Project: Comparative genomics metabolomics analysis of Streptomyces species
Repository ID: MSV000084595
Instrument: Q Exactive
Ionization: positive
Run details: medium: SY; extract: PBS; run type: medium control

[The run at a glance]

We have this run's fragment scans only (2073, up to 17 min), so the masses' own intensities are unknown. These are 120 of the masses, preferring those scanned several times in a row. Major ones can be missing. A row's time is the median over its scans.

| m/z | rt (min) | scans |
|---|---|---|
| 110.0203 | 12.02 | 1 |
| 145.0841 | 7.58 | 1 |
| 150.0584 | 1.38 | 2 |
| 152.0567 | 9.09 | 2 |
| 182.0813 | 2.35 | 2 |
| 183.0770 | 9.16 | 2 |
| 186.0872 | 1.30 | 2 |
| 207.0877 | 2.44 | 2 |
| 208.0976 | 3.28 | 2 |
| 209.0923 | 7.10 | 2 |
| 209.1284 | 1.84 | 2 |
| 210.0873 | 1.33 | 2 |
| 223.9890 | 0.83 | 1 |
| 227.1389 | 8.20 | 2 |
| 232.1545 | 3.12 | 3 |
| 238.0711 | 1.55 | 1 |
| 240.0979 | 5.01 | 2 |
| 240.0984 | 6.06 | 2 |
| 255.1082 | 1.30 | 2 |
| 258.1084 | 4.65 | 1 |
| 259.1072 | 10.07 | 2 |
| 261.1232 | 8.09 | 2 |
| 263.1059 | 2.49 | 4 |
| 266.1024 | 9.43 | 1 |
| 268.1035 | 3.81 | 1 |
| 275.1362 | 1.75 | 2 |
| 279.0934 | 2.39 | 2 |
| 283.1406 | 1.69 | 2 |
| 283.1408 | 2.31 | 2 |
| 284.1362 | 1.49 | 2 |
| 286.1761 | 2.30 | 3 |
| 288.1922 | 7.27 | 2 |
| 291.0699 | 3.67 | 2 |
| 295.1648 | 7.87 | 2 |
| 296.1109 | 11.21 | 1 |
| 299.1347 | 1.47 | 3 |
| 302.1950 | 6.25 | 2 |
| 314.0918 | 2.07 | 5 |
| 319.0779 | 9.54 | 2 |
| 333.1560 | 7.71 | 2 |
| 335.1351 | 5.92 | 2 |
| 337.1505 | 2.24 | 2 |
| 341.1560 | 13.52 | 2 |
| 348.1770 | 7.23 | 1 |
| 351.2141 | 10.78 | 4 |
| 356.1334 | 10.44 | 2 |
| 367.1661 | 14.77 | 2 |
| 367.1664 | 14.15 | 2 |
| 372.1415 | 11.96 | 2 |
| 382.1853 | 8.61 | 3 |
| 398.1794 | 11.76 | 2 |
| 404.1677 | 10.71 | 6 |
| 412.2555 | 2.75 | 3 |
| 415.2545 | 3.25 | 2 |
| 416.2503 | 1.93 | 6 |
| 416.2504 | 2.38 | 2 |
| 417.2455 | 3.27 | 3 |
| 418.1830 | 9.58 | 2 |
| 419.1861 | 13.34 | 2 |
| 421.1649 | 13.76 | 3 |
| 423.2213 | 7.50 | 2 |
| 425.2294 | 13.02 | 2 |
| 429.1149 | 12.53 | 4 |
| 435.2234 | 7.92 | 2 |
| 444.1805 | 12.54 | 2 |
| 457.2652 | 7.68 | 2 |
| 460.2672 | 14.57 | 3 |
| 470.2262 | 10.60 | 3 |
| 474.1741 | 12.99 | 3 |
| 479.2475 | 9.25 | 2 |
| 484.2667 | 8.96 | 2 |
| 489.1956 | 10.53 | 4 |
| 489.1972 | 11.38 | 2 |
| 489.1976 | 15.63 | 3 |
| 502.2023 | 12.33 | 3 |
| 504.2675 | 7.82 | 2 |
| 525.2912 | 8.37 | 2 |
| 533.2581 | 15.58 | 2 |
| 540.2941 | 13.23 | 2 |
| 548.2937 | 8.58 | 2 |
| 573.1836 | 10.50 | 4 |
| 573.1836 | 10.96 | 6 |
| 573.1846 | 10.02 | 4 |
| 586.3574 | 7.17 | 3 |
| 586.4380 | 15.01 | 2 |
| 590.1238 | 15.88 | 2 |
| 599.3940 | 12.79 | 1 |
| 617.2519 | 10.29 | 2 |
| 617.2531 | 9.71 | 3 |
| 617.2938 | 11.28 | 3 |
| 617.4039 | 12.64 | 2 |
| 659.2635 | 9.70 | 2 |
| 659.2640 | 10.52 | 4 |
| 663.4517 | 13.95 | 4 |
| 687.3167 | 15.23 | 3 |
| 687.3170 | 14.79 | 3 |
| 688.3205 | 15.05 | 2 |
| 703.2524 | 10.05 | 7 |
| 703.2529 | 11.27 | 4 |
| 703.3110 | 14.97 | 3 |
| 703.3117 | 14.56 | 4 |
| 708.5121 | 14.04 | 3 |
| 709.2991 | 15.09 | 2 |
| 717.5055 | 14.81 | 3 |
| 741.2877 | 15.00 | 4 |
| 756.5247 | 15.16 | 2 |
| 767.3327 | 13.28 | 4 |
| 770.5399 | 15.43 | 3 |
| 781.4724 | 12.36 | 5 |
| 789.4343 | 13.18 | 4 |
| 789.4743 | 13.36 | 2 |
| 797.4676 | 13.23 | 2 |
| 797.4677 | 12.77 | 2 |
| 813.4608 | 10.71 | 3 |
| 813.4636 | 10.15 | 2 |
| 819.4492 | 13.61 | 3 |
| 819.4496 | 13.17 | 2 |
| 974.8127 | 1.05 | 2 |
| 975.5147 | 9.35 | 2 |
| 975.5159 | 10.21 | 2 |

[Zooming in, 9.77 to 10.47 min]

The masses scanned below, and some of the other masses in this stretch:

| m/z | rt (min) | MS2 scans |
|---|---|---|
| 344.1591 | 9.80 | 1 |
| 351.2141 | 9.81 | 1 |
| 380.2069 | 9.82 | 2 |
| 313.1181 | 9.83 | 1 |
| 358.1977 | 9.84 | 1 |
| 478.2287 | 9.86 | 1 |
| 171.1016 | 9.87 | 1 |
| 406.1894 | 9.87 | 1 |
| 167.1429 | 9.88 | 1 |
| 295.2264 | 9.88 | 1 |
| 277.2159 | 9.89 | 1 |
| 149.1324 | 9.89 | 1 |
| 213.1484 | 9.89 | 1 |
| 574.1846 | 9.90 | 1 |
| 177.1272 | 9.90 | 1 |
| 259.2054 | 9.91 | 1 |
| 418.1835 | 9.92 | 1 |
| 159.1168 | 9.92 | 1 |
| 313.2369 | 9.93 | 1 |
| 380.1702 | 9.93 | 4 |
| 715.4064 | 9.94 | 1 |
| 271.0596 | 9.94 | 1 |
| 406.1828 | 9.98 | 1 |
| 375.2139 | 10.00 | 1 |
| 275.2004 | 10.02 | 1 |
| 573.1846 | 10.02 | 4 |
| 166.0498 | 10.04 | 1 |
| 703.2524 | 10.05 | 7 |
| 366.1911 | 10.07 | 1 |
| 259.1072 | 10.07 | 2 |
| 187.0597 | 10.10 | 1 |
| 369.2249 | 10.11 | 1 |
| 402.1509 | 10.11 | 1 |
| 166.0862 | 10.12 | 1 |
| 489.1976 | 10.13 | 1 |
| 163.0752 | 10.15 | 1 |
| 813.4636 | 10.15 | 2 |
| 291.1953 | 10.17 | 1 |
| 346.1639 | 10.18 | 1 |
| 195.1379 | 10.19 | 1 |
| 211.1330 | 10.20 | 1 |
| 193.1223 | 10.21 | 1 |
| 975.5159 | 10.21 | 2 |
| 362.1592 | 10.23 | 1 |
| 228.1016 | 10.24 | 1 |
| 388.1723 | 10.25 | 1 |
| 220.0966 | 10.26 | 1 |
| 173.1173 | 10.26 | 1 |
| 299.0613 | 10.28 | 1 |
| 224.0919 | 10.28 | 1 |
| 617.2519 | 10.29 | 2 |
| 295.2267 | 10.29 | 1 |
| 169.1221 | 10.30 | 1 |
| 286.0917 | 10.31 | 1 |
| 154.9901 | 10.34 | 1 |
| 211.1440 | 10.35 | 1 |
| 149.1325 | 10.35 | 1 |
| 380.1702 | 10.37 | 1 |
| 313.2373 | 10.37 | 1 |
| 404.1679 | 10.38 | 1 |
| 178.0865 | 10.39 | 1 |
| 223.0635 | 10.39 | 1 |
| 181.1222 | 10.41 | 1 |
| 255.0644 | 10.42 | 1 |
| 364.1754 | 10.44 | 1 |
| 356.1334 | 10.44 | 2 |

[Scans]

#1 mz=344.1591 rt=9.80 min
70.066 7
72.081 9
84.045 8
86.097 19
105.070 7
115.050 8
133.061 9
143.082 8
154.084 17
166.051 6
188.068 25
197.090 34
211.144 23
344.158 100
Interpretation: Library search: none. Ranked ion formulas (unconfirmed): C16H21F3N3O2+ 0.79. The first would be C16H20F3N3O2 as [M+H]+. If C16H21F3N3O2+: peaks explained: 211.144 C11H19N2O2+, 188.068 C9H9F3N+, 154.084 C6H11F3N+, 143.082 C6H11N2O2+, 115.050 C4H7N2O2+, 105.070 C8H9+, 86.097 C5H12N+, 84.045 C4H6NO+, 72.081 C4H10N+, 70.066 C4H8N+.

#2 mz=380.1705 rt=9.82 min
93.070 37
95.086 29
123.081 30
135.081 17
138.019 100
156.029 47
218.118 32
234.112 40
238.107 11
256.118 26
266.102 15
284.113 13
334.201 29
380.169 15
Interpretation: C19H26NO7+; most likely C19H25NO7 as [M+H]+. No structure assigned.
Peak formulas, by exact mass:
380.169 C19H26NO7+ (precursor)
284.113 C13H18NO6+ (loss of C6H8O)
266.102 C13H16NO5+
256.118 C12H18NO5+
238.107 C12H16NO4+
234.112 C13H16NO3+
218.118 C13H16NO2+
156.029 C6H6NO4+
138.019 C6H4NO3+
135.081 C9H11O+
123.081 C8H11O+
95.086 C7H11+
93.070 C7H9+

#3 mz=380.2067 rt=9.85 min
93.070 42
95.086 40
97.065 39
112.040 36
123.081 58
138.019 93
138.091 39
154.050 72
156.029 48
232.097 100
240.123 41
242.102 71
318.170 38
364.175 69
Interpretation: C20H30NO6+; most likely C20H29NO6 as [M+H]+. No structure assigned.
Peak formulas, by exact mass:
318.170 C18H24NO4+ (loss of C2H6O2)
242.102 C11H16NO5+
240.123 C12H18NO4+
232.097 C13H14NO3+
156.029 C6H6NO4+
154.050 C7H8NO3+
138.091 C8H12NO+
138.019 C6H4NO3+
123.081 C8H11O+
112.040 C5H6NO2+
97.065 C6H9O+
95.086 C7H11+
93.070 C7H9+

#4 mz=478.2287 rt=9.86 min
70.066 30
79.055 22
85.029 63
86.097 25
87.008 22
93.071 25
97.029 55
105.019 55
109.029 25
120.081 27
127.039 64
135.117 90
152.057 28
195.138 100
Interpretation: Ion formula C21H36NO11+; adduct and structure open.
Peak formulas, by exact mass:
195.138 C12H19O2+
135.117 C10H15+
127.039 C6H7O3+
109.029 C6H5O2+
105.019 C3H5O4+
97.029 C5H5O2+
93.071 C7H9+
87.008 C3H3O3+
85.029 C4H5O2+
79.055 C6H7+

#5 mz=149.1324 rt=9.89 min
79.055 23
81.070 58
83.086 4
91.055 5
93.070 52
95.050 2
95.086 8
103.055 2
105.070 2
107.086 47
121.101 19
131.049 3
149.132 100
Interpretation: Ion formula C11H17+; adduct and structure open.
Peak formulas, by exact mass:
149.132 C11H17+ (precursor)
121.101 C9H13+ (loss of C2H4)
107.086 C8H11+ (loss of C3H6)
95.086 C7H11+ (loss of C4H6)
93.070 C7H9+ (loss of C4H8)
91.055 C7H7+ (loss of C4H10)
83.086 C6H11+ (loss of C5H6)
81.070 C6H9+ (loss of C5H8)
79.055 C6H7+ (loss of C5H10)

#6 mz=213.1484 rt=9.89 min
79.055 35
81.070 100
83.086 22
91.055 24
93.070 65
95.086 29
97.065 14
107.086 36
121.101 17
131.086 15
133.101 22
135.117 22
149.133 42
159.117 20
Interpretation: Ion formula C12H21O3+; adduct and structure open.
Peak formulas, by exact mass:
159.117 C12H15+ (loss of 3 H2O)
149.133 C11H17+ (loss of CH2O2 + H2O)
135.117 C10H15+ (loss of C2H6O3)
133.101 C10H13+
131.086 C10H11+
121.101 C9H13+ (loss of C3H8O3)
107.086 C8H11+
97.065 C6H9O+
95.086 C7H11+
93.070 C7H9+
91.055 C7H7+
83.086 C6H11+
81.070 C6H9+
79.055 C6H7+

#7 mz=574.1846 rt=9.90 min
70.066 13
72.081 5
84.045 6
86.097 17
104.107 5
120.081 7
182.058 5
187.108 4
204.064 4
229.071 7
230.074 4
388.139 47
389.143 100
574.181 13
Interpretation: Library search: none. Formula: undetermined. Fragments with one fitting formula: 120.081 C8H10N+, 86.097 C5H12N+, 84.045 C4H6NO+, 72.081 C4H10N+.

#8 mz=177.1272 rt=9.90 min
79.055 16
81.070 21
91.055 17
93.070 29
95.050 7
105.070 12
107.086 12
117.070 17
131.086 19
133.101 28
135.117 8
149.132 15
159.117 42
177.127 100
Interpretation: Ion formula C12H17O+; adduct and structure open.
Peak formulas, by exact mass:
177.127 C12H17O+ (precursor)
159.117 C12H15+ (loss of H2O)
149.132 C11H17+ (loss of CO)
135.117 C10H15+ (loss of C2H2O)
133.101 C10H13+ (loss of C2H4O)
131.086 C10H11+ (loss of C2H6O)
117.070 C9H9+ (loss of C3H8O)
107.086 C8H11+ (loss of C4H6O)
105.070 C8H9+ (loss of C4H8O)
95.050 C6H7O+ (loss of C6H10)
93.070 C7H9+ (loss of C5H8O)
91.055 C7H7+ (loss of C5H10O)
81.070 C6H9+ (loss of C6H8O)
79.055 C6H7+ (loss of C6H10O)

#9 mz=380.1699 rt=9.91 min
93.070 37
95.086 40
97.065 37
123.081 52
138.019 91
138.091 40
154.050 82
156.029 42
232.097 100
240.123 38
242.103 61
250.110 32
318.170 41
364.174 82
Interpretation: Ion formula C19H26NO7+; adduct and structure open.
Peak formulas, by exact mass:
318.170 C18H24NO4+ (loss of CH2O3)
242.103 C11H16NO5+
240.123 C12H18NO4+
232.097 C13H14NO3+
156.029 C6H6NO4+
154.050 C7H8NO3+
138.091 C8H12NO+
138.019 C6H4NO3+
123.081 C8H11O+
97.065 C6H9O+
95.086 C7H11+
93.070 C7H9+

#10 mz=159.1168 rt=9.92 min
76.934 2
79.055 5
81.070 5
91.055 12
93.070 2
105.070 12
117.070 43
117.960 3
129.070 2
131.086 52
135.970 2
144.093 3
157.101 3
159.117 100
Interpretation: Ion formula C12H15+; adduct and structure open.
Peak formulas, by exact mass:
159.117 C12H15+ (precursor)
131.086 C10H11+ (loss of C2H4)
129.070 C10H9+ (loss of C2H6)
117.070 C9H9+ (loss of C3H6)
105.070 C8H9+ (loss of C4H6)
93.070 C7H9+ (loss of C5H6)
91.055 C7H7+ (loss of C5H8)
81.070 C6H9+ (loss of C6H6)
79.055 C6H7+ (loss of C6H8)

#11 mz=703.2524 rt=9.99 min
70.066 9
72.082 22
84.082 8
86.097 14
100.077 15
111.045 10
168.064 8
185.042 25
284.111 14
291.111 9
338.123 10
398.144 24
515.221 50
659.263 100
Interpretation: Ion C32H37F2N6O10+; neutral C32H36F2N6O10, RDBE 17; structure open.
Peak formulas, by exact mass:
659.263 C31H37F2N6O8+ (loss of CO2)
398.144 C20H18F2N5O2+
100.077 C5H10NO+
86.097 C5H12N+
84.082 C5H10N+
72.082 C4H10N+
70.066 C4H8N+

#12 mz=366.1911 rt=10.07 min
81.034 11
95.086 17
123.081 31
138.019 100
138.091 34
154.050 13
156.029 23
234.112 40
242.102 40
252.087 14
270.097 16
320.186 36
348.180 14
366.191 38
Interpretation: C19H28NO6+; most likely C19H27NO6 as [M+H]+. No structure assigned.
Peak formulas, by exact mass:
366.191 C19H28NO6+ (precursor)
348.180 C19H26NO5+ (loss of H2O)
320.186 C18H26NO4+ (loss of CH2O2)
270.097 C12H16NO6+ (loss of C7H12)
252.087 C12H14NO5+
242.102 C11H16NO5+
234.112 C13H16NO3+
156.029 C6H6NO4+
154.050 C7H8NO3+
138.091 C8H12NO+
138.019 C6H4NO3+
123.081 C8H11O+
95.086 C7H11+
81.034 C5H5O+
Candidates for C19H27NO6 [M+H]+, with the chance of each:
45% Harzianic acid, CCCC=CC=CC(O)=C1C(=O)C(CC(O)(C(=O)O)C(C)C)N(C)C1=O
55% other

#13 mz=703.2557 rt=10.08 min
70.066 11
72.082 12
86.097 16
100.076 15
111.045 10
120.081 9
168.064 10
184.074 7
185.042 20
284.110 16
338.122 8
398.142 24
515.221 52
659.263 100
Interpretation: Level 4: C32H36F2N6O10 | [M+H]+.
Peak formulas, by exact mass:
659.263 C31H37F2N6O8+ (loss of CO2)
100.076 C5H10NO+
86.097 C5H12N+
72.082 C4H10N+
70.066 C4H8N+

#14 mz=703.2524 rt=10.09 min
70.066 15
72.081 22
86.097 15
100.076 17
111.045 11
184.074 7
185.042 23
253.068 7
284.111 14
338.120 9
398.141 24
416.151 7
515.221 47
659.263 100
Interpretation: Level 4: C32H36F2N6O10 | [M+H]+.
Peak formulas, by exact mass:
659.263 C31H37F2N6O8+ (loss of CO2)
100.076 C5H10NO+
86.097 C5H12N+
72.081 C4H10N+
70.066 C4H8N+

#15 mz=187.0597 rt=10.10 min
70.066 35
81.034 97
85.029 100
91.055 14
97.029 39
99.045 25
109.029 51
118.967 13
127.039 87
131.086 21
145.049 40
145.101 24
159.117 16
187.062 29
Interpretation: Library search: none. Formula: undetermined. Losses from the precursor: C2H2O to 145.049, C2H4O2 to 127.039. Fragments with one fitting formula: 127.039 C6H7O3+, 109.029 C6H5O2+, 99.045 C5H7O2+, 97.029 C5H5O2+, 85.029 C4H5O2+, 81.034 C5H5O+.

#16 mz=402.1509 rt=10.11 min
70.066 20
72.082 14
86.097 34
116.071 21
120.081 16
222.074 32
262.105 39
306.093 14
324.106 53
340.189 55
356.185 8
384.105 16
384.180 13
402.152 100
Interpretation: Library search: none. Formula: undetermined. Losses from the precursor: C6H6 to 324.106. Fragments with one fitting formula: 120.081 C8H10N+, 116.071 C5H10NO2+, 86.097 C5H12N+.

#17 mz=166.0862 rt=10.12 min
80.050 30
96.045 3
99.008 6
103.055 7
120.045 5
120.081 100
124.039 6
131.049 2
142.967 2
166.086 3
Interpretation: Ion formula C9H12NO2+; adduct and structure open. Likely class: Carboxylic acids and derivatives.
Peak formulas, by exact mass:
166.086 C9H12NO2+ (precursor)
124.039 C6H6NO2+ (loss of C3H6)
120.081 C8H10N+ (loss of CH2O2)
120.045 C7H6NO+ (loss of C2H6O)
103.055 C8H7+ (loss of CH5NO2)
80.050 C5H6N+ (loss of C4H6O2)

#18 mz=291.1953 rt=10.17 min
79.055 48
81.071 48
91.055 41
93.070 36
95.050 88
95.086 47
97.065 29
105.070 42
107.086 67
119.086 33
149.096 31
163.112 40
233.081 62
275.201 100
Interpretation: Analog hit: FA 18:3;O2 | [M+H-H2O]+ | delta -2.0157 | -H2. That gives C18H27O3+. Treat the relationship as a lead only.
Peak formulas, by exact mass:
163.112 C11H15O+
149.096 C10H13O+
119.086 C9H11+
107.086 C8H11+
105.070 C8H9+
97.065 C6H9O+
95.086 C7H11+
95.050 C6H7O+
93.070 C7H9+
91.055 C7H7+
81.071 C6H9+
79.055 C6H7+

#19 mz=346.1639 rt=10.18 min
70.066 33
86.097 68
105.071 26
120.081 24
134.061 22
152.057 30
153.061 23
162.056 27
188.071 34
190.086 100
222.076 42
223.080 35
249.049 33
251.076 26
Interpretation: Best ion formula, uncertain: C19H24NO5+. This spectrum alone may not be enough to confirm it.
Peak formulas, by exact mass:
222.076 C11H12NO4+
190.086 C11H12NO2+
188.071 C11H10NO2+
162.056 C9H8NO2+
105.071 C8H9+

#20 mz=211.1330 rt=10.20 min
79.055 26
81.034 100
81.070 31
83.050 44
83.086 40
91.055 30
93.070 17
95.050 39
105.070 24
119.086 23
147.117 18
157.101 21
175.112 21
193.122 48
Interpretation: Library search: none. Formula: undetermined. Losses from the precursor: H2O to 193.122, 2 H2O to 175.112, 3 H2O to 157.101, CH2O2 + H2O to 147.117. Fragments with one fitting formula: 147.117 C11H15+, 119.086 C9H11+, 105.070 C8H9+, 95.050 C6H7O+, 93.070 C7H9+, 91.055 C7H7+, 83.086 C6H11+, 83.050 C5H7O+, 81.070 C6H9+, 81.034 C5H5O+, 79.055 C6H7+.

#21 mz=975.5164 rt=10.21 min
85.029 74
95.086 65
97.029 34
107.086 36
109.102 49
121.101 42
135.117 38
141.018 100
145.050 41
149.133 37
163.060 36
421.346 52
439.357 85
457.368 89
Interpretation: C48H79O20+; most likely C48H78O20 as [M+H]+. No structure assigned.
Peak formulas, by exact mass:
457.368 C30H49O3+
439.357 C30H47O2+
421.346 C30H45O+
163.060 C6H11O5+
149.133 C11H17+
145.050 C6H9O4+
141.018 C6H5O4+
135.117 C10H15+
121.101 C9H13+
109.102 C8H13+
107.086 C8H11+
97.029 C5H5O2+
95.086 C7H11+
85.029 C4H5O2+

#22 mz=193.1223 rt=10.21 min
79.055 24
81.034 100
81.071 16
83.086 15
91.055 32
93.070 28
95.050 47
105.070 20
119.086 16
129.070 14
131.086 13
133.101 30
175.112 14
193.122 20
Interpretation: Ion formula C12H17O2+; adduct and structure open.
Peak formulas, by exact mass:
193.122 C12H17O2+ (precursor)
175.112 C12H15O+ (loss of H2O)
133.101 C10H13+ (loss of C2H4O2)
131.086 C10H11+ (loss of C2H6O2)
129.070 C10H9+
119.086 C9H11+ (loss of C3H6O2)
105.070 C8H9+ (loss of C4H8O2)
95.050 C6H7O+ (loss of C6H10O)
93.070 C7H9+
91.055 C7H7+
83.086 C6H11+
81.071 C6H9+
81.034 C5H5O+
79.055 C6H7+

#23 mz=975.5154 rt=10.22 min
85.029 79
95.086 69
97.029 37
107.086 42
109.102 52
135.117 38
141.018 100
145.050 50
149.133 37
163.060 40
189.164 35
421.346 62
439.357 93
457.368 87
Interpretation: Ion formula C48H79O20+; adduct and structure open.
Peak formulas, by exact mass:
457.368 C30H49O3+
439.357 C30H47O2+
421.346 C30H45O+
189.164 C14H21+
163.060 C6H11O5+
149.133 C11H17+
145.050 C6H9O4+
141.018 C6H5O4+
135.117 C10H15+
109.102 C8H13+
107.086 C8H11+
97.029 C5H5O2+
95.086 C7H11+
85.029 C4H5O2+

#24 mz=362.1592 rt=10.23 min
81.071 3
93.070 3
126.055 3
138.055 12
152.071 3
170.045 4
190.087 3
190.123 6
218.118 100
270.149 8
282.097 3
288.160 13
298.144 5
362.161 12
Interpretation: Ion formula C19H24NO6+; adduct and structure open.
Peak formulas, by exact mass:
362.161 C19H24NO6+ (precursor)
298.144 C18H20NO3+ (loss of CH2O2 + H2O)
288.160 C17H22NO3+ (loss of C2H2O3)
270.149 C17H20NO2+ (loss of C2H4O4)
218.118 C13H16NO2+
190.123 C12H16NO+
170.045 C7H8NO4+
138.055 C7H8NO2+

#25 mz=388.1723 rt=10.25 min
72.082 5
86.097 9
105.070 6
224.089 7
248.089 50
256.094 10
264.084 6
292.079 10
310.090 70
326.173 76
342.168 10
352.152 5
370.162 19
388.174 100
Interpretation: C19H27NNaO6+; most likely C19H27NO6 as [M+Na]+. No structure assigned.
Peak formulas, by exact mass:
388.174 C19H27NNaO6+ (precursor)
370.162 C19H25NNaO5+ (loss of H2O)
342.168 C18H25NNaO4+ (loss of CH2O2)
326.173 C18H25NNaO3+ (loss of CH2O3)
292.079 C12H15NNaO6+ (loss of C7H12)
256.094 C13H15NNaO3+
248.089 C11H15NNaO4+
224.089 C9H15NNaO4+
105.070 C8H9+
86.097 C5H12N+
72.082 C4H10N+
Candidates for C19H27NO6 [M+Na]+, with the chance of each:
44% Harzianic acid, CCCC=CC=CC(O)=C1C(=O)C(CC(O)(C(=O)O)C(C)C)N(C)C1=O
3% CCCC=CC=CC(O)=C1C(=O)NC(CC(O)(C(=O)O)C(C)CC)C1=O (in silico)
53% other

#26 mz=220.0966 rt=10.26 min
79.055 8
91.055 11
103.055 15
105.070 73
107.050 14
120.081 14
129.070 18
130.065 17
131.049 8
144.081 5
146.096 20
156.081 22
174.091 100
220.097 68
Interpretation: Level 3: related to the [M+H]+ ion of 2-oxo-1,2,3,4-tetrahydroquinoline-4-carboxylic acid, O=C1CC(C(=O)O)c2ccccc2N1, with +C2H4 (+28.0313 Da). Likely C12H13NO3, observed as [M+H]+. The formula is firmer than the structure.
Peak formulas, by exact mass:
220.097 C12H14NO3+ (precursor)
174.091 C11H12NO+ (loss of CH2O2)
156.081 C11H10N+ (loss of CH2O2 + H2O)
146.096 C10H12N+ (loss of C2H2O3)
130.065 C9H8N+ (loss of C3H6O3)
129.070 C10H9+ (loss of C2H5NO3)
105.070 C8H9+
103.055 C8H7+
91.055 C7H7+
79.055 C6H7+

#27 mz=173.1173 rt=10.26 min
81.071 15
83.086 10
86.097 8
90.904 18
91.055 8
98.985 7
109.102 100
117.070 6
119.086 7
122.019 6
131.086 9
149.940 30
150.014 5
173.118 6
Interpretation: C9H17O3+; most likely C9H16O3 as [M+H]+. No structure assigned.
Peak formulas, by exact mass:
173.118 C9H17O3+ (precursor)
119.086 C9H11+ (loss of 3 H2O)
109.102 C8H13+ (loss of CH2O2 + H2O)
91.055 C7H7+
83.086 C6H11+ (loss of C3H6O3)
81.071 C6H9+ (loss of C3H8O3)
Candidates for C9H16O3 [M+H]+, with the chance of each:
25% Hexacyclonate, O=C(O)CC1(CO)CCCCC1
3% 2-hydroxy-1,2,3-trimethylcyclopentane-1-carboxylic acid, CC1CCC(C)(C(=O)O)C1(C)O
72% other

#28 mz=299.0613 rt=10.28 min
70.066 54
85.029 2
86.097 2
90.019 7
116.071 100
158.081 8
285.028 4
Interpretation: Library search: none. Ranked ion formulas (unconfirmed): C12H16N2O3PS+ 0.67. The first would be C12H15N2O3PS as [M+H]+. Fragments with one fitting formula: 70.066 C4H8N+.

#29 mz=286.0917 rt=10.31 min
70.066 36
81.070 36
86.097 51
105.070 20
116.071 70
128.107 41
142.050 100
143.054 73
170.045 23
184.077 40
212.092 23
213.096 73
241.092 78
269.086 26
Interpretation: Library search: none. Formula: undetermined. Losses from the precursor: C2H2O3 to 212.092. Fragments with one fitting formula: 170.045 C7H8NO4+, 142.050 C6H8NO3+, 128.107 C7H14NO+, 116.071 C5H10NO2+, 105.070 C8H9+, 86.097 C5H12N+, 81.070 C6H9+, 70.066 C4H8N+.

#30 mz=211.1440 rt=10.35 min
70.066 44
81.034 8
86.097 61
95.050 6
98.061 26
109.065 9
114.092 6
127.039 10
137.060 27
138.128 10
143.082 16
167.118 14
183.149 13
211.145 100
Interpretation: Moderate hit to Cyclo(proline-leucine), CC(C)CC1NC(=O)C2CCCN2C1=O; C11H18N2O2 as [M+H]+. The formula is firmer than the structure.
Peak formulas, by exact mass:
211.145 C11H19N2O2+ (precursor)
183.149 C10H19N2O+ (loss of CO)
138.128 C9H16N+ (loss of C2H3NO2)
114.092 C6H12NO+ (loss of C5H7NO)
98.061 C5H8NO+
86.097 C5H12N+
70.066 C4H8N+

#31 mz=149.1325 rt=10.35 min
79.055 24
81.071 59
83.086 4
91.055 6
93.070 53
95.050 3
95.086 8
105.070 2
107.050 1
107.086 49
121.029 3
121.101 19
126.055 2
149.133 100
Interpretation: Ion formula C11H17+; adduct and structure open.
Peak formulas, by exact mass:
149.133 C11H17+ (precursor)
121.101 C9H13+ (loss of C2H4)
107.086 C8H11+ (loss of C3H6)
105.070 C8H9+ (loss of C3H8)
95.086 C7H11+ (loss of C4H6)
93.070 C7H9+ (loss of C4H8)
91.055 C7H7+ (loss of C4H10)
83.086 C6H11+ (loss of C5H6)
81.071 C6H9+ (loss of C5H8)
79.055 C6H7+ (loss of C5H10)

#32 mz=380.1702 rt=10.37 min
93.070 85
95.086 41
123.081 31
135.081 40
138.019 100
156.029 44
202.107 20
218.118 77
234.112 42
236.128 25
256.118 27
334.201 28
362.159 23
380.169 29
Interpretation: C19H26NO7+; most likely C19H25NO7 as [M+H]+. No structure assigned.
Peak formulas, by exact mass:
380.169 C19H26NO7+ (precursor)
256.118 C12H18NO5+
236.128 C13H18NO3+
234.112 C13H16NO3+
218.118 C13H16NO2+
202.107 C9H16NO4+
156.029 C6H6NO4+
138.019 C6H4NO3+
135.081 C9H11O+
123.081 C8H11O+
95.086 C7H11+
93.070 C7H9+

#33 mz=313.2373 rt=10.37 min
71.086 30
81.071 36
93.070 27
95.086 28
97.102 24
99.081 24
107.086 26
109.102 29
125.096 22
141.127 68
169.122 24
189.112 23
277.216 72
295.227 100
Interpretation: Ion formula C18H33O4+; adduct and structure open.
Peak formulas, by exact mass:
295.227 C18H31O3+ (loss of H2O)
277.216 C18H29O2+ (loss of 2 H2O)
189.112 C9H17O4+
169.122 C10H17O2+
141.127 C9H17O+
125.096 C8H13O+
109.102 C8H13+
107.086 C8H11+
99.081 C6H11O+
97.102 C7H13+
95.086 C7H11+
93.070 C7H9+
81.071 C6H9+
71.086 C5H11+

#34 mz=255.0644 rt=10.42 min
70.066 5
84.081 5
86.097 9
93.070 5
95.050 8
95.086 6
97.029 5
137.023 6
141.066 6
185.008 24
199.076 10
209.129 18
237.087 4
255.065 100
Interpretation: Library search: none. Formula: undetermined. Fragments with one fitting formula: 141.066 C6H9N2O2+, 97.029 C5H5O2+, 95.086 C7H11+, 95.050 C6H7O+, 93.070 C7H9+, 86.097 C5H12N+, 84.081 C5H10N+, 70.066 C4H8N+.

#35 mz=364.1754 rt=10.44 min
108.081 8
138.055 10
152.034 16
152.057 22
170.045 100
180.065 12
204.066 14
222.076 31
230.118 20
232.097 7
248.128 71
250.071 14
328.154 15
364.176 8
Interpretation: C19H26NO6+; most likely C19H25NO6 as [M+H]+. No structure assigned.
Peak formulas, by exact mass:
364.176 C19H26NO6+ (precursor)
328.154 C19H22NO4+ (loss of 2 H2O)
250.071 C12H12NO5+
248.128 C14H18NO3+
232.097 C13H14NO3+
230.118 C14H16NO2+
222.076 C11H12NO4+
204.066 C11H10NO3+
180.065 C9H10NO3+
170.045 C7H8NO4+
152.034 C7H6NO3+
138.055 C7H8NO2+
108.081 C7H10N+

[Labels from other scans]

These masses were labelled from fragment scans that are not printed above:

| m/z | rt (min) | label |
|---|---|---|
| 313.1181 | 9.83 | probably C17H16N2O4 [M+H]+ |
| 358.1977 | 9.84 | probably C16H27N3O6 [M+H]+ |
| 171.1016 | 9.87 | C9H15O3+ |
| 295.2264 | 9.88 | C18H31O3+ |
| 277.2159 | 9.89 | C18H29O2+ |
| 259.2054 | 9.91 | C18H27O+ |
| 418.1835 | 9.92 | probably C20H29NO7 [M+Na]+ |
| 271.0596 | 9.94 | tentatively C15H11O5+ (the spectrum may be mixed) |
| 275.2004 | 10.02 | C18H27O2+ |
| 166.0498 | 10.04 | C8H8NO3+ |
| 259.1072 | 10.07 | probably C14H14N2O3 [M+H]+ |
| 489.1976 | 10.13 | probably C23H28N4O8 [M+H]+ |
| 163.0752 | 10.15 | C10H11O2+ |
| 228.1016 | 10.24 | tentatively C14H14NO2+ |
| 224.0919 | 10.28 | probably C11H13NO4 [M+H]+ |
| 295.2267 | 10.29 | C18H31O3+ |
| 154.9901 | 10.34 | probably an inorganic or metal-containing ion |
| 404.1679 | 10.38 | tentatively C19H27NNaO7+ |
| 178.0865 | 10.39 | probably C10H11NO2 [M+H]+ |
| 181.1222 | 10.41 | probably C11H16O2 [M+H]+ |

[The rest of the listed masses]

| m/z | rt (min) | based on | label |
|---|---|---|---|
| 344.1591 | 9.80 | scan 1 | not assigned |
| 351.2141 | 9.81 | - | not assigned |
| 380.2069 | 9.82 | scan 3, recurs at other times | probably C20H29NO6 [M+H]+ (perhaps background, or a peak's tail) |
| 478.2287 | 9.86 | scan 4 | C21H36NO11+ |
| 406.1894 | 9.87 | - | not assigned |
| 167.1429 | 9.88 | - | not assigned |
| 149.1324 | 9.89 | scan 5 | C11H17+ |
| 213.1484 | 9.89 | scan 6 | C12H21O3+ |
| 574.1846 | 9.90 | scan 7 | not assigned |
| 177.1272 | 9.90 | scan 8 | C12H17O+ |
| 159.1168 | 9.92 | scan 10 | C12H15+ |
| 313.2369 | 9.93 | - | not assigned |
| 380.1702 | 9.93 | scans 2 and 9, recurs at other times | probably C19H25NO7 [M+H]+ (perhaps background, or a peak's tail) |
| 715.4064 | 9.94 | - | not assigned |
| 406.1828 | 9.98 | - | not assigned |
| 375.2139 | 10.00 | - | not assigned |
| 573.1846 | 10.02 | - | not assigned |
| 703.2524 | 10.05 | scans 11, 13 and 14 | probably C32H36F2N6O10 [M+H]+ |
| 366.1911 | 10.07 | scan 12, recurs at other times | probably C19H27NO6 [M+H]+ (perhaps background, or a peak's tail) |
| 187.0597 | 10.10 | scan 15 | not assigned |
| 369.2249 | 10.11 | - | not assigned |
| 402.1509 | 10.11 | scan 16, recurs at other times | not assigned (perhaps background, or a peak's tail) |
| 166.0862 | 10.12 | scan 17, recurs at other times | C9H12NO2+ (perhaps background, or a peak's tail) |
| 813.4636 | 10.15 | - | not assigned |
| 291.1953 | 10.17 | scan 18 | C18H27O3+ |
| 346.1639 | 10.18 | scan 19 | tentatively C19H24NO5+ |
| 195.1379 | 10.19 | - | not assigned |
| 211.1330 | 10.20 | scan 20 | not assigned |
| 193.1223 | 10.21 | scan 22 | C12H17O2+ |
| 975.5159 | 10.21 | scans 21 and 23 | probably C48H78O20 [M+H]+ |
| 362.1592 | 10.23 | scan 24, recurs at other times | C19H24NO6+ (perhaps background, or a peak's tail) |
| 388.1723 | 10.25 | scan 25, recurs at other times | probably C19H27NO6 [M+Na]+ (perhaps background, or a peak's tail) |
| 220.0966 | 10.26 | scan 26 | probably C12H13NO3 [M+H]+ |
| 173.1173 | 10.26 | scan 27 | probably C9H16O3 [M+H]+ |
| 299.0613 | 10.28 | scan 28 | not assigned |
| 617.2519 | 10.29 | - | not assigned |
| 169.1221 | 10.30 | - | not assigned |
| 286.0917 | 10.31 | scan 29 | not assigned |
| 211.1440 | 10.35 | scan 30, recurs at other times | tentatively Cyclo(proline-leucine) or an isomer, C11H18N2O2 [M+H]+ (perhaps background, or a peak's tail) |
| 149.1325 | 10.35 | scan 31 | C11H17+ |
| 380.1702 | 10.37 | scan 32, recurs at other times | probably C19H25NO7 [M+H]+ (perhaps background, or a peak's tail) |
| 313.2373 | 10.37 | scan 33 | C18H33O4+ |
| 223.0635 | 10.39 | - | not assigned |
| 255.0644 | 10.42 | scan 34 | not assigned |
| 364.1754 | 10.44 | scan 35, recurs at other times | probably C19H25NO6 [M+H]+ (perhaps background, or a peak's tail) |
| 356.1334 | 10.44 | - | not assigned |